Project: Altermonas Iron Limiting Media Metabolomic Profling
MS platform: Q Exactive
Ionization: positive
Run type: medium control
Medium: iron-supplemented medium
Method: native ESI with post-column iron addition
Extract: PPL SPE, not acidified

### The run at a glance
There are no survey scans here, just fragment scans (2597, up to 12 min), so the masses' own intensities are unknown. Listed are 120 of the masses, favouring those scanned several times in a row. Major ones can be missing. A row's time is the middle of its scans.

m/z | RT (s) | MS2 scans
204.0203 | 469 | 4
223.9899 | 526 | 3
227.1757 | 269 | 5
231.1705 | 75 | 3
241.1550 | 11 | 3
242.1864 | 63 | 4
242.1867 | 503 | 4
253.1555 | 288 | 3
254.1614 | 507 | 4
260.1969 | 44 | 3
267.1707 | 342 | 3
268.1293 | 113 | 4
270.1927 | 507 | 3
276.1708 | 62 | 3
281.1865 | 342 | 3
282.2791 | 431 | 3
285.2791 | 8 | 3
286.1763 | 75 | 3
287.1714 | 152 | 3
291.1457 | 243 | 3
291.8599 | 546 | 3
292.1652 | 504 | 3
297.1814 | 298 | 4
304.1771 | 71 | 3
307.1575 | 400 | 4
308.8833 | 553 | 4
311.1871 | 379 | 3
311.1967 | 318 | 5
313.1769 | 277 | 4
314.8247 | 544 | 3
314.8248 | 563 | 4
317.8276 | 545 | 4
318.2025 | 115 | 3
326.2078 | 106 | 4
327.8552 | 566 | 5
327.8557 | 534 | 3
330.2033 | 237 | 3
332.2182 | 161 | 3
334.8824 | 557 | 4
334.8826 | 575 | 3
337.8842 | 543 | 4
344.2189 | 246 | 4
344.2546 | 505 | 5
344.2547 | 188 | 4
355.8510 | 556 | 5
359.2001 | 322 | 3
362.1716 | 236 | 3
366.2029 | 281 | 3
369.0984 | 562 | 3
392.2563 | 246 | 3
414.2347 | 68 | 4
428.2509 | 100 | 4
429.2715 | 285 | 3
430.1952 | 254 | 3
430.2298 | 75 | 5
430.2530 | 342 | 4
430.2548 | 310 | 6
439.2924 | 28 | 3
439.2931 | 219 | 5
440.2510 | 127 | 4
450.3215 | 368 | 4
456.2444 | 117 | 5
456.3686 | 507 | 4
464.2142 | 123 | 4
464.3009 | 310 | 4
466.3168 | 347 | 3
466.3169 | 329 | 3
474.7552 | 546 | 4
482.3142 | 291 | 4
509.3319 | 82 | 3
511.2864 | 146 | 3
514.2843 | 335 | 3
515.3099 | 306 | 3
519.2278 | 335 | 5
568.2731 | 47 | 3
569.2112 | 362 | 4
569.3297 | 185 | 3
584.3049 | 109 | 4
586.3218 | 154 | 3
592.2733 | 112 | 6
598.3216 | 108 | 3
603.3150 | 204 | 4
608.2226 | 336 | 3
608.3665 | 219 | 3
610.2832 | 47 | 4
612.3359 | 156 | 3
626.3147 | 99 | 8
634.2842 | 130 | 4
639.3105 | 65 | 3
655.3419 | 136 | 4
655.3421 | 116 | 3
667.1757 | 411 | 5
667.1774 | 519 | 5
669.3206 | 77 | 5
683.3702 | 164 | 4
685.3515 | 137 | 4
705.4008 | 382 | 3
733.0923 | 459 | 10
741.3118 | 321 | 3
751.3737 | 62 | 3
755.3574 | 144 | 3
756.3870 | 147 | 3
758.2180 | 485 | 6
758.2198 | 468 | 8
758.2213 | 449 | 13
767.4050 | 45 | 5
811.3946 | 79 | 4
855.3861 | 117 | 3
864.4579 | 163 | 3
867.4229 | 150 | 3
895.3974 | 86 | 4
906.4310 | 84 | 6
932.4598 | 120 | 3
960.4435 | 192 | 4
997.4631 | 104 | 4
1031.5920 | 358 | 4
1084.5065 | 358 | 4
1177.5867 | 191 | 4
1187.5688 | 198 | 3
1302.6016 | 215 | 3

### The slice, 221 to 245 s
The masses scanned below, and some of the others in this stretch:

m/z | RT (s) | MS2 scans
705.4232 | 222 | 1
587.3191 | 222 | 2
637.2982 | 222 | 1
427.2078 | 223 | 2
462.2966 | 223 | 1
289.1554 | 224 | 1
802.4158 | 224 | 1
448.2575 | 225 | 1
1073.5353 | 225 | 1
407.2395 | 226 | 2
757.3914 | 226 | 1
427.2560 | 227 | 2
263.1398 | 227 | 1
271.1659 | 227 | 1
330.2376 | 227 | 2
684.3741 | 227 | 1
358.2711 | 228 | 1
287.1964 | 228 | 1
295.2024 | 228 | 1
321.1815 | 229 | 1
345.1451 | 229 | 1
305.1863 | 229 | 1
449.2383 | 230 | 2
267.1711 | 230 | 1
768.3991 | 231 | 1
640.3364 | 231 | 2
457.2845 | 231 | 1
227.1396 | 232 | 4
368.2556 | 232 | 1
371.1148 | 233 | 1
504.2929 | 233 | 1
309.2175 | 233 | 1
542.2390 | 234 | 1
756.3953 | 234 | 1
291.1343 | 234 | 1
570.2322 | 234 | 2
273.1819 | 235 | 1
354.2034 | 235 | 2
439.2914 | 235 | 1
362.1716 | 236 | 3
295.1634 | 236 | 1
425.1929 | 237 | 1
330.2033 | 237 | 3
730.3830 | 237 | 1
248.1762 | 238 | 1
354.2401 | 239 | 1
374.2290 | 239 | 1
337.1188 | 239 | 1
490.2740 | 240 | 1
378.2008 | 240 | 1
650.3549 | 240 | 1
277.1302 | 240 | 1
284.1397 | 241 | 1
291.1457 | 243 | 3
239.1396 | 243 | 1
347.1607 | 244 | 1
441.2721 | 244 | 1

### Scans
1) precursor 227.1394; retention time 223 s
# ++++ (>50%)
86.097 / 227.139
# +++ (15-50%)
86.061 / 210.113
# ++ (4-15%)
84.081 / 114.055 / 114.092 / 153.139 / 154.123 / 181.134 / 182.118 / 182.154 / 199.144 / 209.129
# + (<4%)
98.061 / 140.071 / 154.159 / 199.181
Likely formula C11H18N2O3 ([M+H]+, ion C11H19N2O3+). (p = 0.84). Class: Carboxylic acids and derivatives.
Peak formulas, by exact mass:
84.081: C5H10N+
86.061: C4H8NO+
86.097: C5H12N+
114.055: C5H8NO2+
114.092: C6H12NO+
140.071: C7H10NO2+ (C4H9NO lost)
153.139: C9H17N2+ (C2H2O3 lost)
154.123: C9H16NO+ (C2H3NO2 lost)
181.134: C10H17N2O+ (CH2O2 lost)
182.118: C10H16NO2+ (CH3NO lost)
199.144: C10H19N2O2+ (CO lost)
209.129: C11H17N2O2+ (H2O lost)
210.113: C11H16NO3+ (NH3 lost)
227.139: C11H19N2O3+ (precursor)
Possible structures for C11H18N2O3 [M+H]+ (probability):
cyclo(L-Leu-L-4-Hyp), CC(C)CC1NC(=O)C2CC(O)CN2C1=O, p=0.15
CC(C)CC1NC(=O)C2C(O)CCN2C1=O, p=0.11
CCC(C)C1NC(=O)C2CC(O)CN2C1=O, p=0.06
CCC(C)C1NC(=O)C2C(O)CCN2C1=O, p=0.04
CC(C)CC1N=C(O)C2CCC(O)N2C1=O, p=0.03
other, p=0.61

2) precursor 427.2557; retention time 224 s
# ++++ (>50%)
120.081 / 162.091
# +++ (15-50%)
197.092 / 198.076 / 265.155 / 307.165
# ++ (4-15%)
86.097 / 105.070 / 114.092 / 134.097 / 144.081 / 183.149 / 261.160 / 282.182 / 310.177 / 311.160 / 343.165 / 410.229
Best ion formula, uncertain: C20H35N4O6+. Another ion of the same compound would help confirm this. (p = 0.60).
Peak formulas, by exact mass:
86.097: C5H12N+
105.070: C8H9+
114.092: C6H12NO+
120.081: C8H10N+
134.097: C9H12N+
144.081: C10H10N+
162.091: C10H12NO+
183.149: C10H19N2O+
197.092: C9H13N2O3+
198.076: C9H12NO4+
261.160: C15H21N2O2+
265.155: C14H21N2O3+
282.182: C14H24N3O3+
307.165: C16H23N2O4+
310.177: C15H24N3O4+
311.160: C15H23N2O5+
410.229: C20H32N3O6+ (NH3 lost)

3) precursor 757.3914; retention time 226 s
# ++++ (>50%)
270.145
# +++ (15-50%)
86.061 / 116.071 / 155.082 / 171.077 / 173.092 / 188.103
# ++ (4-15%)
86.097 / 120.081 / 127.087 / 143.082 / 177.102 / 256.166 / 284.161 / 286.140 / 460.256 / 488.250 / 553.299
Best ion formula, uncertain: C36H53N8O10+. (p = 0.56).
Peak formulas, by exact mass:
86.061: C4H8NO+
86.097: C5H12N+
116.071: C5H10NO2+
120.081: C8H10N+
127.087: C6H11N2O+
143.082: C6H11N2O2+
155.082: C7H11N2O2+
171.077: C7H11N2O3+
173.092: C7H13N2O3+
177.102: C10H13N2O+
188.103: C7H14N3O3+
256.166: C12H22N3O3+
270.145: C12H20N3O4+
284.161: C13H22N3O4+
286.140: C12H20N3O5+
553.299: C25H41N6O8+

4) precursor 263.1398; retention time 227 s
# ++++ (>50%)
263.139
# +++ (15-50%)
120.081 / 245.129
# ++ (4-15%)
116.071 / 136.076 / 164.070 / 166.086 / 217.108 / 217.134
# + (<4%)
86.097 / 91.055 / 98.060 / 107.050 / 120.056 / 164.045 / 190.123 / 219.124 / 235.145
Ion formula C14H19N2O3+; adduct and structure open. (p = 0.99). Class: Carboxylic acids and derivatives.
Peak formulas, by exact mass:
86.097: C5H12N+
91.055: C7H7+
98.060: C5H8NO+
107.050: C7H7O+
116.071: C5H10NO2+
120.081: C8H10N+
136.076: C8H10NO+
164.070: C9H10NO2+ (C5H9NO lost)
166.086: C9H12NO2+ (C5H7NO lost)
190.123: C12H16NO+ (C2H3NO2 lost)
217.134: C13H17N2O+ (CH2O2 lost)
235.145: C13H19N2O2+ (CO lost)
245.129: C14H17N2O2+ (H2O lost)
263.139: C14H19N2O3+ (precursor)

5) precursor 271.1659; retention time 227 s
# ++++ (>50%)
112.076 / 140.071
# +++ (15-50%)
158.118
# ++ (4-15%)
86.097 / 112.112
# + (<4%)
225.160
Likely formula C13H22N2O4 ([M+H]+, ion C13H23N2O4+). (p = 0.99). Class: Carboxylic acids and derivatives.
Peak formulas, by exact mass:
86.097: C5H12N+
112.076: C6H10NO+
112.112: C7H14N+
140.071: C7H10NO2+
158.118: C8H16NO2+

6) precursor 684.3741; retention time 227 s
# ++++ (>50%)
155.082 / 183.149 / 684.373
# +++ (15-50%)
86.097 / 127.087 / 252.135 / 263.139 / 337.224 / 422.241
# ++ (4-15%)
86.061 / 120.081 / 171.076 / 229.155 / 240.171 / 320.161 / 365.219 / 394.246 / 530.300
Likely formula C34H49N7O8 ([M+H]+, ion C34H50N7O8+). (p = 0.98). Class: Polypeptides.
Peak formulas, by exact mass:
86.061: C4H8NO+
86.097: C5H12N+
120.081: C8H10N+
127.087: C6H11N2O+
155.082: C7H11N2O2+
171.076: C7H11N2O3+
183.149: C10H19N2O+
229.155: C11H21N2O3+
240.171: C12H22N3O2+
252.135: C12H18N3O3+
263.139: C14H19N2O3+
394.246: C19H32N5O4+
422.241: C20H32N5O5+
684.373: C34H50N7O8+ (precursor)
Possible structures for C34H49N7O8 [M+H]+ (probability):
CC(C)CC(NC(=O)C1CCCN1C(=O)CNC(=O)C1CCCN1)C(=O)NCC(=O)N1CCCC1C(=O)NC(Cc1ccccc1)C(=O)O (in silico), p=0.06
CCC(C)C(NC(=O)C1CCCN1C(=O)CNC(=O)C1CCCN1)C(=O)NCC(=O)N1CCCC1C(=O)NC(Cc1ccccc1)C(=O)O (in silico), p=0.06
other, p=0.88

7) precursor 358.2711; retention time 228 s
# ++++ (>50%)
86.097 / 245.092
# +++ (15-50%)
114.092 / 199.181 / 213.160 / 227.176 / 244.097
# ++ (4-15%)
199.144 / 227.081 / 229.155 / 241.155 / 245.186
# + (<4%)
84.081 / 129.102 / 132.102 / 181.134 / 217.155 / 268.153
Likely formula C18H35N3O4 ([M+H]+, ion C18H36N3O4+). (p = 0.94).
Peak formulas, by exact mass:
86.097: C5H12N+
114.092: C6H12NO+
199.144: C10H19N2O2+
199.181: C11H23N2O+
213.160: C11H21N2O2+
227.176: C12H23N2O2+
229.155: C11H21N2O3+
241.155: C12H21N2O3+
245.186: C12H25N2O3+

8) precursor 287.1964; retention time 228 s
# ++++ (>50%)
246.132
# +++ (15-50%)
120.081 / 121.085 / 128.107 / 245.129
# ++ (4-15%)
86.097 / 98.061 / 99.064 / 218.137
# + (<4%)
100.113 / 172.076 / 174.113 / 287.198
Likely formula C14H26N2O4 ([M+H]+, ion C14H27N2O4+).

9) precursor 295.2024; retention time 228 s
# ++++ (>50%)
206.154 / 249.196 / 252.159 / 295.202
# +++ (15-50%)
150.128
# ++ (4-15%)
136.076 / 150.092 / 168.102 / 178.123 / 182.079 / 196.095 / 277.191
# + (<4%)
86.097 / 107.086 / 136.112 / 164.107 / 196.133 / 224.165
Ion formula C16H27N2O3+; adduct and structure open. (p = 0.99).
Peak formulas, by exact mass:
86.097: C5H12N+
136.076: C8H10NO+
150.092: C9H12NO+
150.128: C10H16N+
168.102: C9H14NO2+
178.123: C11H16NO+
206.154: C13H20NO+ (C3H7NO2 lost)
249.196: C15H25N2O+ (CH2O2 lost)
252.159: C14H22NO3+ (C2H5N lost)
277.191: C16H25N2O2+ (H2O lost)
295.202: C16H27N2O3+ (precursor)

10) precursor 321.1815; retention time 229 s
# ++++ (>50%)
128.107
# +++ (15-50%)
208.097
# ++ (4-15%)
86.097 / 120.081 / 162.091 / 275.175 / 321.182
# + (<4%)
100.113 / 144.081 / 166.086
Likely formula C17H24N2O4 ([M+H]+, ion C17H25N2O4+). (p = 0.94). Class: Carboxylic acids and derivatives.
Peak formulas, by exact mass:
86.097: C5H12N+
120.081: C8H10N+
128.107: C7H14NO+
162.091: C10H12NO+
208.097: C11H14NO3+
275.175: C16H23N2O2+ (CH2O2 lost)
321.182: C17H25N2O4+ (precursor)
Possible structures for C17H24N2O4 [M+H]+ (probability):
CC(=O)NC(CC(C)C)C(=O)NC(Cc1ccccc1)C(=O)O, p=0.14
other, p=0.86

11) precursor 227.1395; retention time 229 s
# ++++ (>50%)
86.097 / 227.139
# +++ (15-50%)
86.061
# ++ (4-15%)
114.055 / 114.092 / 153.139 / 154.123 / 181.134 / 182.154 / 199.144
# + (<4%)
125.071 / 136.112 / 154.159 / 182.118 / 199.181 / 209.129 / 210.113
Likely formula C11H18N2O3 ([M+H]+, ion C11H19N2O3+). (p = 0.86). Class: Carboxylic acids and derivatives.
Peak formulas, by exact mass:
86.061: C4H8NO+
86.097: C5H12N+
114.055: C5H8NO2+
114.092: C6H12NO+
153.139: C9H17N2+ (C2H2O3 lost)
154.123: C9H16NO+ (C2H3NO2 lost)
181.134: C10H17N2O+ (CH2O2 lost)
199.144: C10H19N2O2+ (CO lost)
209.129: C11H17N2O2+ (H2O lost)
227.139: C11H19N2O3+ (precursor)
Possible structures for C11H18N2O3 [M+H]+ (probability):
cyclo(L-Leu-L-4-Hyp), CC(C)CC1NC(=O)C2CC(O)CN2C1=O, p=0.15
CC(C)CC1NC(=O)C2C(O)CCN2C1=O, p=0.11
CCC(C)C1NC(=O)C2CC(O)CN2C1=O, p=0.06
CCC(C)C1NC(=O)C2C(O)CCN2C1=O, p=0.04
CC(C)CC1N=C(O)C2CCC(O)N2C1=O, p=0.03
other, p=0.61

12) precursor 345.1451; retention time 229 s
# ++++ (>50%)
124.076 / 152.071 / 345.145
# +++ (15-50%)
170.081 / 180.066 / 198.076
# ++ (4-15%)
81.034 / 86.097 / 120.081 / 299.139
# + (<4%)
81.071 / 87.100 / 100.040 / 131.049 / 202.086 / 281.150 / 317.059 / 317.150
Best ion formula, uncertain: C18H21N2O5+. (p = 0.86). Class: Carboxylic acids and derivatives.
Peak formulas, by exact mass:
81.034: C5H5O+
86.097: C5H12N+
120.081: C8H10N+
124.076: C7H10NO+
152.071: C8H10NO2+
170.081: C8H12NO3+
180.066: C9H10NO3+
198.076: C9H12NO4+
202.086: C12H12NO2+
299.139: C17H19N2O3+ (CH2O2 lost)
345.145: C18H21N2O5+ (precursor)

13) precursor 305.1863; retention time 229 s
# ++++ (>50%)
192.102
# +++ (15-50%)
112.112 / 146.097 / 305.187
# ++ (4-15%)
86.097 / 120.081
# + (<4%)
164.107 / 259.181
Likely formula C17H24N2O3 ([M+H]+, ion C17H25N2O3+). (p = 0.77). Class: Carboxylic acids and derivatives.
Peak formulas, by exact mass:
86.097: C5H12N+
112.112: C7H14N+
120.081: C8H10N+
146.097: C10H12N+
192.102: C11H14NO2+
305.187: C17H25N2O3+ (precursor)

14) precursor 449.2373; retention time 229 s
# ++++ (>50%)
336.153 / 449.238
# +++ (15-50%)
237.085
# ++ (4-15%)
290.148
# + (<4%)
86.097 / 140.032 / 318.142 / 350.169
Likely formula C20H34N4O6 ([M+Na]+, ion C20H34N4NaO6+). (p = 0.80).
Peak formulas, by exact mass:
237.085: C9H14N2NaO4+
290.148: C13H21N3NaO3+
336.153: C14H23N3NaO5+
449.238: C20H34N4NaO6+ (precursor)

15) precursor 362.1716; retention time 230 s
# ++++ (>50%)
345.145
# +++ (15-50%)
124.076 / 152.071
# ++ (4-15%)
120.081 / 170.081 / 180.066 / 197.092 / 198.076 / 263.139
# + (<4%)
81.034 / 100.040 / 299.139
Ion formula C18H24N3O5+; adduct and structure open. (p = 0.99). Class: Carboxylic acids and derivatives.
Peak formulas, by exact mass:
120.081: C8H10N+
124.076: C7H10NO+
152.071: C8H10NO2+
170.081: C8H12NO3+
180.066: C9H10NO3+
197.092: C9H13N2O3+
198.076: C9H12NO4+
263.139: C14H19N2O3+ (C4H5NO2 lost)
345.145: C18H21N2O5+ (NH3 lost)

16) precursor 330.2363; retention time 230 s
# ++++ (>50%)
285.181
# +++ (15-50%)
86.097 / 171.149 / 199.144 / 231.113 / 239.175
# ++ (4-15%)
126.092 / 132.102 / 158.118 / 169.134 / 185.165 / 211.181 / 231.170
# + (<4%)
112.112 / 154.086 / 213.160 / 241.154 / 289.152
Small ions: 126.092 C7H12NO+, 86.097 C5H12N+. Possible markers: 86.097 (leucine or isoleucine immonium).

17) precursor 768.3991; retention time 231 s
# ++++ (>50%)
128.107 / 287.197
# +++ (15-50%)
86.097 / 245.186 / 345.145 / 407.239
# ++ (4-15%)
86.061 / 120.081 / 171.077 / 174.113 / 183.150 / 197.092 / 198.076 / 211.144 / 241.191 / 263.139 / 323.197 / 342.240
Small ions: 128.107 C7H14NO+, 120.081 C8H10N+, 86.097 C5H12N+. Possible markers: 86.097 (leucine or isoleucine immonium).

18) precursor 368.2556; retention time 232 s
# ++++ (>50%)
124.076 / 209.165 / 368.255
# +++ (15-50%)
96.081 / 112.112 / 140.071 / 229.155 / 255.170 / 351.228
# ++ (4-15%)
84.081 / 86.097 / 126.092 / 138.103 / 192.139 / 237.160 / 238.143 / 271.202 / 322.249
Best ion formula, uncertain: C19H34N3O4+. (p = 0.80).
Peak formulas, by exact mass:
84.081: C5H10N+
86.097: C5H12N+
96.081: C6H10N+
112.112: C7H14N+
124.076: C7H10NO+
126.092: C7H12NO+
138.103: C7H12N3+
140.071: C7H10NO2+
192.139: C12H18NO+
209.165: C12H21N2O+
229.155: C11H21N2O3+
237.160: C13H21N2O2+
238.143: C13H20NO3+
255.170: C13H23N2O3+
271.202: C14H27N2O3+ (C5H7NO lost)
322.249: C18H32N3O2+ (CH2O2 lost)
351.228: C19H31N2O4+ (NH3 lost)
368.255: C19H34N3O4+ (precursor)

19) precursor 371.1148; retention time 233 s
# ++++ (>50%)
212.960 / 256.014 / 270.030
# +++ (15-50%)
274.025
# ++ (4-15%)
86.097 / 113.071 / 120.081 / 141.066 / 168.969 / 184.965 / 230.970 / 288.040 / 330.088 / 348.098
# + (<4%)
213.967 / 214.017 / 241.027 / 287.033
Probably not a sample metabolite as such: iron adduct ion, FeC16H27O6+. (p = 0.80)

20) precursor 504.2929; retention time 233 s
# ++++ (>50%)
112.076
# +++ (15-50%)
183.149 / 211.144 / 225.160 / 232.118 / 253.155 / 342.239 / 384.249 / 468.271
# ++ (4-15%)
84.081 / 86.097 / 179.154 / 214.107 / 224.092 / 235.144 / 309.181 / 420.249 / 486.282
Likely formula C23H41N3O9 ([M+H]+, ion C23H42N3O9+). (p = 0.93).
Peak formulas, by exact mass:
84.081: C5H10N+
86.097: C5H12N+
112.076: C6H10NO+
179.154: C11H19N2+
183.149: C10H19N2O+
211.144: C11H19N2O2+
214.107: C10H16NO4+
224.092: C11H14NO4+
225.160: C12H21N2O2+
232.118: C10H18NO5+
235.144: C13H19N2O2+
253.155: C13H21N2O3+
309.181: C16H25N2O4+
342.239: C17H32N3O4+
384.249: C19H34N3O5+
420.249: C22H34N3O5+
468.271: C23H38N3O7+ (2 H2O lost)
486.282: C23H40N3O8+ (H2O lost)

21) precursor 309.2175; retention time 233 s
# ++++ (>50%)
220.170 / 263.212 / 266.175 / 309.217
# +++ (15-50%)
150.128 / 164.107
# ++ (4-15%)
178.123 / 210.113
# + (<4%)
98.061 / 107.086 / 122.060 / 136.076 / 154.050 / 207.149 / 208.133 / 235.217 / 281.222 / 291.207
Likely formula C17H28N2O3 ([M+H]+, ion C17H29N2O3+). (p = 0.81). Class: Carboxylic acids and derivatives.
Peak formulas, by exact mass:
98.061: C5H8NO+
150.128: C10H16N+
154.050: C7H8NO3+
164.107: C10H14NO+
178.123: C11H16NO+
210.113: C11H16NO3+ (C6H13N lost)
220.170: C14H22NO+ (C3H7NO2 lost)
263.212: C16H27N2O+ (CH2O2 lost)
266.175: C15H24NO3+ (C2H5N lost)
291.207: C17H27N2O2+ (H2O lost)
309.217: C17H29N2O3+ (precursor)

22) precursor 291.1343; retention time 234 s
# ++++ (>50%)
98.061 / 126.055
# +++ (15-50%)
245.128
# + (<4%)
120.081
Likely formula C15H18N2O4 ([M+H]+, ion C15H19N2O4+). (p = 0.98). Class: Carboxylic acids and derivatives.
Peak formulas, by exact mass:
98.061: C5H8NO+
126.055: C6H8NO2+
245.128: C14H17N2O2+ (CH2O2 lost)
Possible structures for C15H18N2O4 [M+H]+ (probability):
O=CN1CCCC1C(=O)NC(Cc1ccccc1)C(=O)O (in silico), p=0.19
O=C(CN1CCCC1=O)NC(Cc1ccccc1)C(=O)O, p=0.14
other, p=0.67

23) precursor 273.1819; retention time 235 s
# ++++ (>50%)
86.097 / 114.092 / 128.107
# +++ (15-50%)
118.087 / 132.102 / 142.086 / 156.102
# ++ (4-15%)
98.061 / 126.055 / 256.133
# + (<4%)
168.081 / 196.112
Likely formula C13H24N2O4 ([M+H]+, ion C13H25N2O4+). This scan alone may not settle the call. (p = 0.77).
Peak formulas, by exact mass:
86.097: C5H12N+
98.061: C5H8NO+
114.092: C6H12NO+
118.087: C5H12NO2+
126.055: C6H8NO2+
128.107: C7H14NO+
132.102: C6H14NO2+
142.086: C7H12NO2+
156.102: C8H14NO2+
Possible structures for C13H24N2O4 [M+H]+ (probability):
CC(=O)NC(CC(C)C)C(=O)NC(C(=O)O)C(C)C, p=0.04
CCC(C)C(NC(C)=O)C(=O)NC(C(=O)O)C(C)C (in silico), p=0.04
CC(=O)NC(C(=O)NC(CC(C)C)C(=O)O)C(C)C, p=0.03
other, p=0.89

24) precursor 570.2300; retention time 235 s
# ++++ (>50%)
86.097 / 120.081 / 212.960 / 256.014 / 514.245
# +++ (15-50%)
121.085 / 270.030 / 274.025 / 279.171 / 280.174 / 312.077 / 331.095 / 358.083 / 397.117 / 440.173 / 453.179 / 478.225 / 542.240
Small ions: 120.081 C8H10N+, 86.097 C5H12N+. Possible markers: 120.081 (phenylalanine immonium), 86.097 (leucine or isoleucine immonium).

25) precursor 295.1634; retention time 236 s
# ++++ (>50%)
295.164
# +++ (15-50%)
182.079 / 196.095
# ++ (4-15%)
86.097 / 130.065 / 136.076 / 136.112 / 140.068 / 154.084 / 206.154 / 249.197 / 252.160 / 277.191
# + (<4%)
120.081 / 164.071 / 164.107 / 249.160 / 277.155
Likely formula C13H24N2O4 ([M+Na]+, ion C13H24N2NaO4+). (p = 0.95). Class: Carboxylic acids and derivatives.
Peak formulas, by exact mass:
86.097: C5H12N+
120.081: C8H10N+
130.065: C9H8N+
136.076: C8H10NO+
136.112: C9H14N+
140.068: C5H11NNaO2+
154.084: C6H13NNaO2+
164.107: C10H14NO+
182.079: C7H13NNaO3+
196.095: C8H15NNaO3+ (C5H9NO lost)
206.154: C13H20NO+
295.164: C13H24N2NaO4+ (precursor)

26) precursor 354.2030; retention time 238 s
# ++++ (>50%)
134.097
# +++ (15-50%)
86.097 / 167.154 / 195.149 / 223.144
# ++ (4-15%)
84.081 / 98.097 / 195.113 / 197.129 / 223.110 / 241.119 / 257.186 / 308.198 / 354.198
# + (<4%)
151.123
Best formula C17H27N3O5 as [M+H]+; not identified further.
Peak formulas, by exact mass:
84.081: C5H10N+
86.097: C5H12N+
98.097: C6H12N+
134.097: C9H12N+
167.154: C10H19N2+
195.113: C10H15N2O2+
195.149: C11H19N2O+
197.129: C10H17N2O2+
223.144: C12H19N2O2+
241.119: C11H17N2O4+
257.186: C13H25N2O3+ (C4H3NO2 lost)
308.198: C16H26N3O3+ (CH2O2 lost)

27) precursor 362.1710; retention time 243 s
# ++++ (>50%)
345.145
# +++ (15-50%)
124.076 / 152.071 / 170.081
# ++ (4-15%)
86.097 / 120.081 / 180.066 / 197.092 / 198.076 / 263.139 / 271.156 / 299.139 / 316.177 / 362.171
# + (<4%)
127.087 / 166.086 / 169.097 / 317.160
Ion formula C18H24N3O5+; adduct and structure open. (p = 0.99). Class: Carboxylic acids and derivatives.
Peak formulas, by exact mass:
86.097: C5H12N+
120.081: C8H10N+
124.076: C7H10NO+
152.071: C8H10NO2+
170.081: C8H12NO3+
180.066: C9H10NO3+
197.092: C9H13N2O3+
198.076: C9H12NO4+
263.139: C14H19N2O3+ (C4H5NO2 lost)
299.139: C17H19N2O3+ (CH5NO2 lost)
345.145: C18H21N2O5+ (NH3 lost)
362.171: C18H24N3O5+ (precursor)

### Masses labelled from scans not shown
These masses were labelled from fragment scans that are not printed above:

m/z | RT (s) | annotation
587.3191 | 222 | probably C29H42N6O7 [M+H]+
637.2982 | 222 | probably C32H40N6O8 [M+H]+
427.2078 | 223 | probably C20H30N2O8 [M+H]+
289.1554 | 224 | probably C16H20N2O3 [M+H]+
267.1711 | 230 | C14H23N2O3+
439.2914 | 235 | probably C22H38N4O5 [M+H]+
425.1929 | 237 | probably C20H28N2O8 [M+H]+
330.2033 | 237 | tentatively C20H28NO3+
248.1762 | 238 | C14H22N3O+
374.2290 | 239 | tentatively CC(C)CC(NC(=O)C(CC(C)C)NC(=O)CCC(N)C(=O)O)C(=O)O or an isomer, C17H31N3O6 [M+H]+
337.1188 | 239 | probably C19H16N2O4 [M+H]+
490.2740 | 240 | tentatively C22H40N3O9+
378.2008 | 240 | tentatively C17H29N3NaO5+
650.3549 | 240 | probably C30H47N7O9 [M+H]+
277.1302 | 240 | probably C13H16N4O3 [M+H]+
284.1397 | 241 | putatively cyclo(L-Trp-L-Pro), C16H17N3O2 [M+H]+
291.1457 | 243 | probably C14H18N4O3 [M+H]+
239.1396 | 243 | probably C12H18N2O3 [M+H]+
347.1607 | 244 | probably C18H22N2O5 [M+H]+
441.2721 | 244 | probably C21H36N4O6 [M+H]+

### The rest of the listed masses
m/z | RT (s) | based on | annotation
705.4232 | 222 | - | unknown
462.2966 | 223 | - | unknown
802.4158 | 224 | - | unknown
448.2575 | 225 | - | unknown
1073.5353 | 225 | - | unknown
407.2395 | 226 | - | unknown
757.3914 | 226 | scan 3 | tentatively C36H53N8O10+
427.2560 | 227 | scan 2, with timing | probably [M+H]+ of the molecule that gives 449.2383 (C20H34N4O6)
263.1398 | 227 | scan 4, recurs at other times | C14H19N2O3+ (perhaps background, or a peak's tail)
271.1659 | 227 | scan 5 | probably C13H22N2O4 [M+H]+
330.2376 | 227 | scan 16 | unknown
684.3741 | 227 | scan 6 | probably C34H49N7O8 [M+H]+
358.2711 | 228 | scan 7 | probably C18H35N3O4 [M+H]+
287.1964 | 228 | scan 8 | probably C14H26N2O4 [M+H]+
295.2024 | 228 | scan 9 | C16H27N2O3+
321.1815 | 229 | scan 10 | probably C17H24N2O4 [M+H]+
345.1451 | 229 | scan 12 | tentatively C18H21N2O5+
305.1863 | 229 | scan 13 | probably C17H24N2O3 [M+H]+
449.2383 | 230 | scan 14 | probably C20H34N4O6 [M+Na]+
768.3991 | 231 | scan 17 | unknown
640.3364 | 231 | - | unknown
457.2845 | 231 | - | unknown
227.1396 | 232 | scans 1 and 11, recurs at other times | probably C11H18N2O3 [M+H]+ (perhaps background, or a peak's tail)
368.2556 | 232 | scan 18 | tentatively C19H34N3O4+
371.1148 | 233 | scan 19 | probably an iron adduct ion
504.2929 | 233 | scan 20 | probably C23H41N3O9 [M+H]+
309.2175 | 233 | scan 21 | probably C17H28N2O3 [M+H]+
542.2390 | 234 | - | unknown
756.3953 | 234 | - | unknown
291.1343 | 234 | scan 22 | probably C15H18N2O4 [M+H]+
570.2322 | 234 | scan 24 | unknown
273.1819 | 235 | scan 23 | probably C13H24N2O4 [M+H]+
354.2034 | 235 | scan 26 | probably C17H27N3O5 [M+H]+
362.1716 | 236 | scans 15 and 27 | C18H24N3O5+
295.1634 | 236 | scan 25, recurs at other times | probably C13H24N2O4 [M+Na]+ (perhaps background, or a peak's tail)
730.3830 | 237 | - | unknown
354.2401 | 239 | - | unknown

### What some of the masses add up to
- At 230 s, 2 masses probably come from one molecule, C20H34N4O6: 449.2383 [M+Na]+ and 427.2560 [M+H]+.